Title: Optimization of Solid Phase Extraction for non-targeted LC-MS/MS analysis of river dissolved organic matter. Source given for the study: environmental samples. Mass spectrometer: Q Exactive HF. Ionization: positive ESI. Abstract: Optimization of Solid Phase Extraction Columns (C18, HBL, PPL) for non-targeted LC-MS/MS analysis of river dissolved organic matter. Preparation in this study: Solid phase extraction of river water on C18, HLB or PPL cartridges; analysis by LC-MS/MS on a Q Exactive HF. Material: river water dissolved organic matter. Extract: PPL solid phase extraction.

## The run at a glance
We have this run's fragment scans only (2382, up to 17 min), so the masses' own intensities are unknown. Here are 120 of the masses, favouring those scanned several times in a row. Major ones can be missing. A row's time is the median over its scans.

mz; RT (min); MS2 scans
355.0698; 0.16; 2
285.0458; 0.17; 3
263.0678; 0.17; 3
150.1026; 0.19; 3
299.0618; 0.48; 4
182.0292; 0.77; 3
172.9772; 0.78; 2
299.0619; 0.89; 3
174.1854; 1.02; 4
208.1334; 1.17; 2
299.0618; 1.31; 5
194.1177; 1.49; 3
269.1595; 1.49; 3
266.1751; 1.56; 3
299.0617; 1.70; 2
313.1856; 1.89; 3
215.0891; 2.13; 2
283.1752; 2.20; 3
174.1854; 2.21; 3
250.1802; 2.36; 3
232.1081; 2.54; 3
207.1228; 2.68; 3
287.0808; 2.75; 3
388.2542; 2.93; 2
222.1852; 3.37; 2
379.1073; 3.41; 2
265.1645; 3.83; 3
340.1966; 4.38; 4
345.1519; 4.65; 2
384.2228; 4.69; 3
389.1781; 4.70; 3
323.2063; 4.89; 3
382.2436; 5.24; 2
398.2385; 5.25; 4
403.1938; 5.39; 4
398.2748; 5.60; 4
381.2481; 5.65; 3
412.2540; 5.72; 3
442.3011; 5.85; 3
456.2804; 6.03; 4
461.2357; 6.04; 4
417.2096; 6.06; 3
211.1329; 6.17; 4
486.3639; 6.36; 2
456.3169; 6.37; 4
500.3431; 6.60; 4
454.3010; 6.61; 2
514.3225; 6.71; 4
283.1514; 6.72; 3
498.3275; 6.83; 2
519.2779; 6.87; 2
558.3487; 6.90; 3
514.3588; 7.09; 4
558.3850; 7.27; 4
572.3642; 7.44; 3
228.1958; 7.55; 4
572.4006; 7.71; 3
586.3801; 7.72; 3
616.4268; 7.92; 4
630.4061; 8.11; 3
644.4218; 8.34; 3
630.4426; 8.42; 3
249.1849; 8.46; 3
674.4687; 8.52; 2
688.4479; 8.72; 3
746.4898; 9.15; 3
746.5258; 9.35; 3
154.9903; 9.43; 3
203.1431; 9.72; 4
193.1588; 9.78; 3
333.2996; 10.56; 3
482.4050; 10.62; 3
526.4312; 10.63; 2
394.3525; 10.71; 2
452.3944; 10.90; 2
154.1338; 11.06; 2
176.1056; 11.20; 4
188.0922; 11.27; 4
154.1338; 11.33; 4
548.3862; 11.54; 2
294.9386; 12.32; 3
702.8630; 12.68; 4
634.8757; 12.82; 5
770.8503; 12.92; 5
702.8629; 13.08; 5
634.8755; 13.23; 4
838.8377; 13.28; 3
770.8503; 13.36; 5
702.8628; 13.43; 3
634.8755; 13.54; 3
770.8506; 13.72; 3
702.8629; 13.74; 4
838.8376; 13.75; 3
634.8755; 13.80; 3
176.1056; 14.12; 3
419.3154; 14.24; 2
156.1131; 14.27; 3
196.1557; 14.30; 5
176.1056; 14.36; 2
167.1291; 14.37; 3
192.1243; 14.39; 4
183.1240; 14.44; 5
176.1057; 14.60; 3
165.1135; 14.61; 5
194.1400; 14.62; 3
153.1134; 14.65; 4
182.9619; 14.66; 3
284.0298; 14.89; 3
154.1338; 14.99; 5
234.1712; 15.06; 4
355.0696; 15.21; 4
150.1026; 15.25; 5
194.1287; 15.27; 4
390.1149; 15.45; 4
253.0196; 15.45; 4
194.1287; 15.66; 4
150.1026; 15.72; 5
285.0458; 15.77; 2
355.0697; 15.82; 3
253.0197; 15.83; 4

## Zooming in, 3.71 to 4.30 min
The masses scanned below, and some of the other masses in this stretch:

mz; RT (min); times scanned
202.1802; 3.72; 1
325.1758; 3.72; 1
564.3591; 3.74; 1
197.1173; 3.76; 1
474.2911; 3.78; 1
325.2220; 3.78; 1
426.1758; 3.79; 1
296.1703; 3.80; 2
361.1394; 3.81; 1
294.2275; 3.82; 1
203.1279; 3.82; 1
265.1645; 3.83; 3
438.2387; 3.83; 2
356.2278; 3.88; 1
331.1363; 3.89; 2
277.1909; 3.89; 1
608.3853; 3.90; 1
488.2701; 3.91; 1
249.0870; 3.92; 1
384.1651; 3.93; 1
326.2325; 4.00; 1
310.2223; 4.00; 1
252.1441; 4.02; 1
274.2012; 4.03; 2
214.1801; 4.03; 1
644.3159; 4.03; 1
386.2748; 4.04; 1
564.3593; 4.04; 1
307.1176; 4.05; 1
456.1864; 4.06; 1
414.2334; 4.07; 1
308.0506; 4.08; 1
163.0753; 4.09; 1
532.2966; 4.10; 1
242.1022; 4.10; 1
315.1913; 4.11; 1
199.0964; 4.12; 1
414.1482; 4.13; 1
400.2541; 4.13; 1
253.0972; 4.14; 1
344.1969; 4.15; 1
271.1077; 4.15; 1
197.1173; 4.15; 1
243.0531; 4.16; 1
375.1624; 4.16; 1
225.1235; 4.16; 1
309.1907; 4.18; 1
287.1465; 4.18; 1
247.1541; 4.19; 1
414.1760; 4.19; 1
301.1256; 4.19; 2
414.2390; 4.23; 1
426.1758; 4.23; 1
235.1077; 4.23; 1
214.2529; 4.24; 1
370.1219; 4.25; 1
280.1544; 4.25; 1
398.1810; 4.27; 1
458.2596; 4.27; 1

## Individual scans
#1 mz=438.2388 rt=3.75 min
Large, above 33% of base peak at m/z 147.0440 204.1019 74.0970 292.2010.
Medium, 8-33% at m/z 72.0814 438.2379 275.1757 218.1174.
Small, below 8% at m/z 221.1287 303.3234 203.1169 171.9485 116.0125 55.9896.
[M+H]+ of C25H31N3O4; best candidate, uncertain: Dicoumaroyl Spermidine, O=C(C=Cc1ccc(O)cc1)NCCCCNCCCNC(=O)C=Cc1ccc(O)cc1. (p = 0.51).
Peak formulas, by exact mass: 438.2379 = C25H32N3O4+ (precursor); 275.1757 = C16H23N2O2+; 221.1287 = C12H17N2O2+; 218.1174 = C13H16NO2+; 204.1019 = C12H14NO2+; 147.0440 = C9H7O2+; 74.0970 = C4H12N+; 72.0814 = C4H10N+
Candidates for C25H31N3O4 [M+H]+, with the chance of each: Dicoumaroyl Spermidine, O=C(C=Cc1ccc(O)cc1)NCCCCNCCCNC(=O)C=Cc1ccc(O)cc1: 0.51; O=C1CC(c2ccc(O)cc2)NCCCN(C(=O)C=Cc2ccc(O)cc2)CCCCN1: 0.09; O=C1CC(c2ccc(O)cc2)NCCCCN(C(=O)C=Cc2ccc(O)cc2)CCCN1 (in silico): 0.03; not listed: 0.37

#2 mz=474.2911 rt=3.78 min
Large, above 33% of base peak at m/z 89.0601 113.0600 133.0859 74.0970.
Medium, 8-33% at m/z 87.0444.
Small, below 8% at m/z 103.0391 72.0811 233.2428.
Ion formula C20H44NO11+; adduct and structure open. A better scan would help confirm this. (p = 0.94).
Peak formulas, by exact mass: 133.0859 = C6H13O3+; 113.0600 = C6H9O2+; 103.0391 = C4H7O3+; 89.0601 = C4H9O2+; 87.0444 = C4H7O2+

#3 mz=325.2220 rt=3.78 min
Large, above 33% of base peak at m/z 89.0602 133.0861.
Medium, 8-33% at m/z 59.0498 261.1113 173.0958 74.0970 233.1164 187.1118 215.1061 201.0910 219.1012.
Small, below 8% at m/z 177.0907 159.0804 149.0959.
Ion C15H33O7+, likely [M+H]+ of C15H32O7; structure open. (p = 0.87).
Peak formulas, by exact mass: 177.0907 = C11H13O2+; 173.0958 = C12H13O+; 159.0804 = C11H11O+; 149.0959 = C10H13O+; 133.0861 = C6H13O3+; 89.0602 = C4H9O2+; 59.0498 = C3H7O+

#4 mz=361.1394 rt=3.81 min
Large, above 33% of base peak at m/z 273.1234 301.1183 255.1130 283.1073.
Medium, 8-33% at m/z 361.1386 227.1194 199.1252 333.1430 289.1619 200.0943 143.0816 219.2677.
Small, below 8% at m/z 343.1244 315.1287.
Ion C18H21N2O6+, likely [M+H]+ of C18H20N2O6; structure open. (p = 0.94).
Peak formulas, by exact mass: 361.1386 = C18H21N2O6+ (precursor); 301.1183 = C16H17N2O4+; 283.1073 = C16H15N2O3+; 273.1234 = C15H17N2O3+; 255.1130 = C15H15N2O2+; 143.0816 = C6H11N2O2+
Candidates for C18H20N2O6 [M+H]+, with the chance of each: CC1=C(CCC(=O)O)C(=Cc2[nH]c(C=O)c(C)c2CCC(=O)O)NC1=O (in silico): 0.09; Cc1c(-c2[nH]c(C=O)c(CCC(=O)O)c2C)[nH]c(C=O)c1CCC(=O)O (in silico): 0.03; Cc1c(C=O)[nH]c(-c2[nH]c(C=O)c(C)c2CCC(=O)O)c1CCC(=O)O (in silico): 0.03; not listed: 0.85

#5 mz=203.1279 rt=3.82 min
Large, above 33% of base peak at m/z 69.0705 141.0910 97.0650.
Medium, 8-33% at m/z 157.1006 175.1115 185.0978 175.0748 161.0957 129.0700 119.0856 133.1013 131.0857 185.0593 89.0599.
Ion C10H19O4+, likely [M+H]+ of C10H18O4; structure open. (p = 0.73).
Peak formulas, by exact mass: 141.0910 = C8H13O2+; 131.0857 = C10H11+; 119.0856 = C9H11+; 97.0650 = C6H9O+; 89.0599 = C4H9O2+; 69.0705 = C5H9+
Candidates for C10H18O4 [M+H]+, with the chance of each: 2-(2-hydroxyethoxy)ethyl 2,3-dimethylbut-2-enoate, CC(C)=C(C)C(=O)OCCOCCO: 0.10; not listed: 0.90

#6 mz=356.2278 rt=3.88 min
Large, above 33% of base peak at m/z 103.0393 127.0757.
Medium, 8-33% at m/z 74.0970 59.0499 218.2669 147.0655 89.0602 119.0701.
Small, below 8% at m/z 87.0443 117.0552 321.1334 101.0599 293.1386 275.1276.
Best ion formula, uncertain: C15H34NO8+. (p = 0.85).
Peak formulas, by exact mass: 147.0655 = C6H11O4+; 127.0757 = C7H11O2+; 119.0701 = C5H11O3+; 117.0552 = C5H9O3+; 103.0393 = C4H7O3+; 101.0599 = C5H9O2+; 89.0602 = C4H9O2+; 87.0443 = C4H7O2+; 59.0499 = C3H7O+

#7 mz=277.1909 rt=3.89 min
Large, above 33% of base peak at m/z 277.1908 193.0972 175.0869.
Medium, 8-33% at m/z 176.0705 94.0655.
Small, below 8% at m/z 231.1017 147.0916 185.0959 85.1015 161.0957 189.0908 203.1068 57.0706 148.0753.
Ion C16H25N2O2+, likely [M+H]+ of C16H24N2O2; structure open. (p = 0.76).
Peak formulas, by exact mass: 277.1908 = C16H25N2O2+ (precursor); 203.1068 = C13H15O2+; 193.0972 = C10H13N2O2+; 189.0908 = C12H13O2+; 185.0959 = C13H13O+; 176.0705 = C10H10NO2+; 175.0869 = C10H11N2O+; 161.0957 = C11H13O+; 148.0753 = C9H10NO+; 147.0916 = C9H11N2+; 94.0655 = C6H8N+; 85.1015 = C6H13+; 57.0706 = C4H9+

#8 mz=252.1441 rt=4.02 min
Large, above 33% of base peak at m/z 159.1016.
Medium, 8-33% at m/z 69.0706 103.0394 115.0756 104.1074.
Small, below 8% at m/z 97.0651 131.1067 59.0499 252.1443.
Ion C10H22NO6+, likely [M+NH4]+ of C10H18O6; structure open. (p = 0.94).
Peak formulas, by exact mass: 252.1443 = C10H22NO6+ (precursor); 159.1016 = C8H15O3+; 131.1067 = C7H15O2+; 115.0756 = C6H11O2+; 103.0394 = C4H7O3+; 97.0651 = C6H9O+; 69.0706 = C5H9+

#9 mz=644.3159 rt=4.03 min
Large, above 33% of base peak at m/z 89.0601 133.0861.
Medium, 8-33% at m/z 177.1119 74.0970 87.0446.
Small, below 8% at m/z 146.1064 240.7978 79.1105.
[M+NH4]+ of C24H50O16S; best candidate, uncertain: O=S(=O)(O)OCCOCCOCCOCCOCCOCCOCCOCCOCCOCCOCCOCCO. A better scan would help confirm this. (p = 0.58).
Peak formulas, by exact mass: 177.1119 = C8H17O4+; 133.0861 = C6H13O3+; 89.0601 = C4H9O2+; 87.0446 = C4H7O2+
Candidates for C24H50O16S [M+NH4]+, with the chance of each: O=S(=O)(O)OCCOCCOCCOCCOCCOCCOCCOCCOCCOCCOCCOCCO: 0.58; not listed: 0.42

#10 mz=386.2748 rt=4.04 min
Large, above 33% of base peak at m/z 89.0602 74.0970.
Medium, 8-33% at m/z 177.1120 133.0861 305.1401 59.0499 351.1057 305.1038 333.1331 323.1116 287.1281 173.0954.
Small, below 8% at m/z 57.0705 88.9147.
Best ion formula, uncertain: C17H40NO8+. (p = 0.53).
Peak formulas, by exact mass: 177.1120 = C8H17O4+; 173.0954 = C12H13O+; 133.0861 = C6H13O3+; 89.0602 = C4H9O2+; 59.0499 = C3H7O+; 57.0705 = C4H9+

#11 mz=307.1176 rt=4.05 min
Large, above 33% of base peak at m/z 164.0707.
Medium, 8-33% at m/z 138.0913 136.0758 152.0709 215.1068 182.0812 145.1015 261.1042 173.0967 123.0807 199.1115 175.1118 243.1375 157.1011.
By mass alone: 157.1011 C12H13+, 152.0709 C8H10NO2+, 145.1015 C11H13+, 138.0913 C8H12NO+, 136.0758 C8H10NO+, 123.0807 C8H11O+. Commonly read as 136.0758 (tyrosine immonium), though other structures fit. No confident formula. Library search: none.

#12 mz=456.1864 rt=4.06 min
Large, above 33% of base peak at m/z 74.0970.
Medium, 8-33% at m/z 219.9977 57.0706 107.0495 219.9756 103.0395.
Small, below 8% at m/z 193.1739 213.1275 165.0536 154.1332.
By mass alone: 107.0495 C7H7O+, 103.0395 C4H7O3+, 74.0970 C4H12N+. No confident formula. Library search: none.

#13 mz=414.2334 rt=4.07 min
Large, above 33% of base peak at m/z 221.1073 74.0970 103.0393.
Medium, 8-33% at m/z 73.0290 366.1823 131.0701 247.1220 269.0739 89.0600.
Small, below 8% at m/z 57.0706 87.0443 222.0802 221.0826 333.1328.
By mass alone: 131.0701 C6H11O3+, 103.0393 C4H7O3+, 89.0600 C4H9O2+, 87.0443 C4H7O2+. No confident formula. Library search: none.

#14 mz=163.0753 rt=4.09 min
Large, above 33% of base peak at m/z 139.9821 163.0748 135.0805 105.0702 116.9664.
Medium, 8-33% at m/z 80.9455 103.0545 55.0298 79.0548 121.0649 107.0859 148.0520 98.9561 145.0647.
Ion formula C10H11O2+; adduct and structure open. May be an in-source fragment. (p = 1.00).
Peak formulas, by exact mass: 163.0748 = C10H11O2+ (precursor); 148.0520 = C9H8O2+•; 145.0647 = C10H9O+; 135.0805 = C9H11O+; 121.0649 = C8H9O+; 107.0859 = C8H11+; 105.0702 = C8H9+; 103.0545 = C8H7+; 79.0548 = C6H7+

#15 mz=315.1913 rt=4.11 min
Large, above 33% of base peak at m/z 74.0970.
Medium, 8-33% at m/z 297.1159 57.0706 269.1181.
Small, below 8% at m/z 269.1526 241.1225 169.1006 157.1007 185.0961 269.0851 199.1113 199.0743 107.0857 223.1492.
By mass alone: 74.0970 C4H12N+. Ranked ion formulas (unconfirmed): C15H27N2O5+, score 0.18. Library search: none.

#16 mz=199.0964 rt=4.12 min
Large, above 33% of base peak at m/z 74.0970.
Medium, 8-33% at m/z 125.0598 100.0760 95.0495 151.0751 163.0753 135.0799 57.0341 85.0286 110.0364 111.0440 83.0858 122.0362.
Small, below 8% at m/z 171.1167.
Ion formula C10H15O4+; adduct and structure open. Much of the strong signal is not assigned to this ion.

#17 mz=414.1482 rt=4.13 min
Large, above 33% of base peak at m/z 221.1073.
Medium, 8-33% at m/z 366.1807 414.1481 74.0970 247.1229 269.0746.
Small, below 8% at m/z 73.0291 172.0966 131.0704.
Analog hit: Quetiapine Sulfoxide | [O-][S+]1c2ccccc2N=C(N2CCN(CCOCCO)CC2)c2ccccc21 | [M+H]+ | delta +13.9793 | +O -H2. Formula C21H23N3O4S, [M+H]+. Reads as CH2 oxidized to a carbonyl. The link is tentative.
Peak formulas, by exact mass: 414.1481 = C21H24N3O4S+ (precursor); 366.1807 = C21H24N3O3+; 269.0746 = C15H13N2OS+; 247.1229 = C17H15N2+; 221.1073 = C15H13N2+; 172.0966 = C8H14NO3+

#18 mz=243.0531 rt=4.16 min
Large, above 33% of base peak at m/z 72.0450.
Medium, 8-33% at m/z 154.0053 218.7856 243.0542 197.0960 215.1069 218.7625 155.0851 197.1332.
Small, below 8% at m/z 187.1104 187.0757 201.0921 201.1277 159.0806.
Best ion formula, uncertain: C11H12KN2O2+. Another ion of the same compound would help confirm this. (p = 0.58).
Peak formulas, by exact mass: 243.0542 = C11H12KN2O2+ (precursor); 159.0806 = C11H11O+; 154.0053 = C8H5KN+; 72.0450 = C3H6NO+

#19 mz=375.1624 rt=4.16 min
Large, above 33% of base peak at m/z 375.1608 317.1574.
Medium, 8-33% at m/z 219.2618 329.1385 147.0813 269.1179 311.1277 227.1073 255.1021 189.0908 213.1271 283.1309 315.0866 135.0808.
By mass alone: 135.0808 C9H11O+. No confident formula. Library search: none.

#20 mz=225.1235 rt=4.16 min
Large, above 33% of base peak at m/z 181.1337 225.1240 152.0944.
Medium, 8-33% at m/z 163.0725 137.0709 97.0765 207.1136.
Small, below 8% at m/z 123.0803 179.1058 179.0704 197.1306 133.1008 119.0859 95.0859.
Ion C11H17N2O3+, likely [M+H]+ of C11H16N2O3; structure open. (p = 0.77).
Peak formulas, by exact mass: 225.1240 = C11H17N2O3+ (precursor); 207.1136 = C11H15N2O2+; 181.1337 = C10H17N2O+; 179.0704 = C10H11O3+; 152.0944 = C8H12N2O+•; 137.0709 = C7H9N2O+; 133.1008 = C10H13+; 123.0803 = C8H11O+; 119.0859 = C9H11+; 97.0765 = C5H9N2+; 95.0859 = C7H11+

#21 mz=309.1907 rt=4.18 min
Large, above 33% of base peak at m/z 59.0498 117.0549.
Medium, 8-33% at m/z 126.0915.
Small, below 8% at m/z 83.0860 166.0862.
Ion C14H29O7+, likely [M+H]+ of C14H28O7; structure open. (p = 0.87).
Peak formulas, by exact mass: 117.0549 = C5H9O3+; 83.0860 = C6H11+; 59.0498 = C3H7O+
Candidates for C14H28O7 [M+H]+, with the chance of each: CC(CO)OCC(C)OCC(C)OCC(C)OCC(=O)O: 0.22; CC(O)COC(C)COC(C)COC(C)COC(=O)CO (in silico): 0.07; not listed: 0.71

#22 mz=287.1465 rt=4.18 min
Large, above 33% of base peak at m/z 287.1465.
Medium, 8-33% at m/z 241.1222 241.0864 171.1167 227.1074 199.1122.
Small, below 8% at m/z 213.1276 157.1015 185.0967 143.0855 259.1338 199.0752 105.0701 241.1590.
Ion formula C12H24NaO6+; adduct and structure open. Another ion of the same compound would help confirm this.

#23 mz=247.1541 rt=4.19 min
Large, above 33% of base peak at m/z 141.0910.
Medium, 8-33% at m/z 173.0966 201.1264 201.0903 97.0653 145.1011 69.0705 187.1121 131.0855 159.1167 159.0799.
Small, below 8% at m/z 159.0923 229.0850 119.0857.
Ion C12H23O5+, likely [M+H]+ of C12H22O5; structure open. (p = 0.98).
Peak formulas, by exact mass: 159.0799 = C11H11O+; 145.1011 = C11H13+; 141.0910 = C8H13O2+; 131.0855 = C10H11+; 119.0857 = C9H11+; 97.0653 = C6H9O+; 69.0705 = C5H9+
Candidates for C12H22O5 [M+H]+, with the chance of each: 2-[2-(2-hydroxyethoxy)ethoxy]ethyl cyclopentanecarboxylate, O=C(OCCOCCOCCO)C1CCCC1: 0.13; not listed: 0.87

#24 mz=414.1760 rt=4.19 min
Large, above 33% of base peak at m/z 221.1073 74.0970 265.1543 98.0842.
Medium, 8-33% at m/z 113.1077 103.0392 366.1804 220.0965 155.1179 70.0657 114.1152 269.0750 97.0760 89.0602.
By mass alone: 155.1179 C8H15N2O+, 113.1077 C6H13N2+, 103.0392 C4H7O3+, 97.0760 C5H9N2+, 89.0602 C4H9O2+. No confident formula. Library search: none.

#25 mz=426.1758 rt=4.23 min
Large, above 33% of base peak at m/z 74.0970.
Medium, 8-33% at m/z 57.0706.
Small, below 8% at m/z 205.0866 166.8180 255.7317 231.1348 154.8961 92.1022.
Best ion formula, uncertain: C20H28NO9+. (p = 0.51).
Peak formulas, by exact mass: 205.0866 = C12H13O3+; 57.0706 = C4H9+

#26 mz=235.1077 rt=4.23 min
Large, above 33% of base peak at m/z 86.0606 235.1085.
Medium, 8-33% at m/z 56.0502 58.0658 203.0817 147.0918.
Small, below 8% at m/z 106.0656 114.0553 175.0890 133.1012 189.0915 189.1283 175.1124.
Ion C12H15N2O3+, likely [M+H]+ of C12H14N2O3; structure open. (p = 0.75).
Peak formulas, by exact mass: 235.1085 = C12H15N2O3+ (precursor); 203.0817 = C11H11N2O2+; 147.0918 = C9H11N2+; 114.0553 = C5H8NO2+; 106.0656 = C7H8N+; 86.0606 = C4H8NO+; 58.0658 = C3H8N+; 56.0502 = C3H6N+

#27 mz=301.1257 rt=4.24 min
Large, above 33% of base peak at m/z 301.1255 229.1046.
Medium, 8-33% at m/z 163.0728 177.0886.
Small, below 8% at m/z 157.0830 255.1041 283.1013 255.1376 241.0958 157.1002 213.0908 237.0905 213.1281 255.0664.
Best ion formula, uncertain: C12H22NaO7+. (p = 0.63).
Peak formulas, by exact mass: 301.1255 = C12H22NaO7+ (precursor); 229.1046 = C9H18NaO5+; 177.0886 = C9H14NaO2+; 163.0728 = C8H12NaO2+; 157.0830 = C6H14NaO3+

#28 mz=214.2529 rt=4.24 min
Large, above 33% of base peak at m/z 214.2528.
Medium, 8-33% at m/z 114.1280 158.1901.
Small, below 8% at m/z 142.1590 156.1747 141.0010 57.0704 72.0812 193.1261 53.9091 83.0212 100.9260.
Likely tributyl(ethyl)azanium, CCCC[N+](CC)(CCCC)CCCC (C14H32N, [M]+). (p = 0.71). Class: Organonitrogen compounds.
Peak formulas, by exact mass: 214.2528 = C14H32N+ (precursor); 158.1901 = C10H24N+; 156.1747 = C10H22N+; 142.1590 = C9H20N+; 114.1280 = C7H16N+; 72.0812 = C4H10N+; 57.0704 = C4H9+ (piece *CCCC)
Candidates for C14H32N [M]+, with the chance of each: tributyl(ethyl)azanium, CCCC[N+](CC)(CCCC)CCCC: 0.71; not listed: 0.29

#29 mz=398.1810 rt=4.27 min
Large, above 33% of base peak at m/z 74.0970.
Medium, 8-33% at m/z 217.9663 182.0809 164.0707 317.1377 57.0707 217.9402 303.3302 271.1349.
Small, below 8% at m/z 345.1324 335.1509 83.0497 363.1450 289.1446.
Best ion formula, uncertain: C19H28NO8+. (p = 0.81).
Peak formulas, by exact mass: 363.1450 = C19H23O7+; 289.1446 = C17H21O4+; 182.0809 = C9H12NO3+; 164.0707 = C9H10NO2+; 83.0497 = C5H7O+; 74.0970 = C4H12N+; 57.0707 = C4H9+

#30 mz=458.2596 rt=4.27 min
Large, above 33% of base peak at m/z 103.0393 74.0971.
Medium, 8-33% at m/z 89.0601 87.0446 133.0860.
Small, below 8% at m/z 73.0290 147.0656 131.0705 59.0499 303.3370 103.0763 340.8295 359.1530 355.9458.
Best ion formula, uncertain: C19H40NO11+. (p = 0.81). Class: Carboxylic acids and derivatives.
Peak formulas, by exact mass: 147.0656 = C6H11O4+; 133.0860 = C6H13O3+; 131.0705 = C6H11O3+; 103.0763 = C5H11O2+; 103.0393 = C4H7O3+; 89.0601 = C4H9O2+; 87.0446 = C4H7O2+; 73.0290 = C3H5O2+; 59.0499 = C3H7O+

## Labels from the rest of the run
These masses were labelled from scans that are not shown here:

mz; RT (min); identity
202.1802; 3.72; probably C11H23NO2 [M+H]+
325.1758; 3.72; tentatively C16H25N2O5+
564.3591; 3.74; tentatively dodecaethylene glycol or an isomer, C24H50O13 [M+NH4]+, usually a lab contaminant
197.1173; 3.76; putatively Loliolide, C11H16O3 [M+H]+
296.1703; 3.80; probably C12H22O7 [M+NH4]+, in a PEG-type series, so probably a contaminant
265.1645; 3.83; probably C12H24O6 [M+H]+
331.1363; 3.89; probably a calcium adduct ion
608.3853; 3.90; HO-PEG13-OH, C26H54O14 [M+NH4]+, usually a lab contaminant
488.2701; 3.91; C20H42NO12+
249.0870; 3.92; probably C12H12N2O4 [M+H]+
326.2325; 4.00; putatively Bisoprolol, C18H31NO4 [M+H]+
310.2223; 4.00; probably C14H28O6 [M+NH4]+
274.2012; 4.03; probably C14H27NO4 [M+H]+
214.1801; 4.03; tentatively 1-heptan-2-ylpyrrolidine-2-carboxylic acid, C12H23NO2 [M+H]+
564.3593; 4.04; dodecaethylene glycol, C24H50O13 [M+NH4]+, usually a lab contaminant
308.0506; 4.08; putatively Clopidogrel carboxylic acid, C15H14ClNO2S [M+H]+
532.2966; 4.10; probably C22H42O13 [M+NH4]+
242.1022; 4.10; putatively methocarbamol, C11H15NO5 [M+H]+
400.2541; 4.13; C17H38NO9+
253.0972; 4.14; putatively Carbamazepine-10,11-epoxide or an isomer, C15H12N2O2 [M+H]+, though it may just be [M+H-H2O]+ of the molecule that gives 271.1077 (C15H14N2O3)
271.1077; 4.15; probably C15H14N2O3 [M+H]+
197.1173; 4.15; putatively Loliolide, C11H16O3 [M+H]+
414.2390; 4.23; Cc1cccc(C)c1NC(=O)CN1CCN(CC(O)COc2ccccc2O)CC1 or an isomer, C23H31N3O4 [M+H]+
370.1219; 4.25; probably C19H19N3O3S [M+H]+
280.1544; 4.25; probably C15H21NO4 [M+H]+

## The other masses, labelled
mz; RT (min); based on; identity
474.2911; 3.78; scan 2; probably C20H44NO11+
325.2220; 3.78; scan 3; probably C15H32O7 [M+H]+
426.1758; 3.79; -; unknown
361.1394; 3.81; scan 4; probably C18H20N2O6 [M+H]+
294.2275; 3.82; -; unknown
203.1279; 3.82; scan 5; probably C10H18O4 [M+H]+
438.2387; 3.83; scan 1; tentatively Dicoumaroyl Spermidine, C25H31N3O4 [M+H]+
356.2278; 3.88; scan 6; tentatively C15H34NO8+
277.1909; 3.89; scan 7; probably C16H24N2O2 [M+H]+
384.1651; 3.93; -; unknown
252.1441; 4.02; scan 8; probably C10H18O6 [M+NH4]+, in a PEG-type series, so probably a contaminant
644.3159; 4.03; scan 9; tentatively O=S(=O)(O)OCCOCCOCCOCCOCCOCCOCCOCCOCCOCCOCCOCCO, C24H50O16S [M+NH4]+, usually a lab contaminant
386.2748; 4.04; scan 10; tentatively C17H40NO8+
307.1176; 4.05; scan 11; unknown
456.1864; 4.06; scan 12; unknown
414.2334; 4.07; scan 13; unknown
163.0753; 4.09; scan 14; C10H11O2+
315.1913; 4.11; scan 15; unknown
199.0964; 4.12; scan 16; probably C10H15O4+ (the spectrum may be mixed)
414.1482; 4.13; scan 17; probably C21H23N3O4S [M+H]+
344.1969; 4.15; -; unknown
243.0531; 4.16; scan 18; tentatively C11H12KN2O2+
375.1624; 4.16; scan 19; unknown
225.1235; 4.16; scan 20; probably C11H16N2O3 [M+H]+
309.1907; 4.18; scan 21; probably C14H28O7 [M+H]+
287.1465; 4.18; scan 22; probably C12H24NaO6+
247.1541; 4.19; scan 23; probably C12H22O5 [M+H]+
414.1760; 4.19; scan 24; unknown
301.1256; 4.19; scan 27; tentatively C12H22NaO7+
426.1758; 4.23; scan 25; tentatively C20H28NO9+
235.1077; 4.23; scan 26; probably C12H14N2O3 [M+H]+
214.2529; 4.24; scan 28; likely tributyl(ethyl)azanium, C14H32N [M]+
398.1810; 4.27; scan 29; tentatively C19H28NO8+
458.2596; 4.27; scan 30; tentatively C19H40NO11+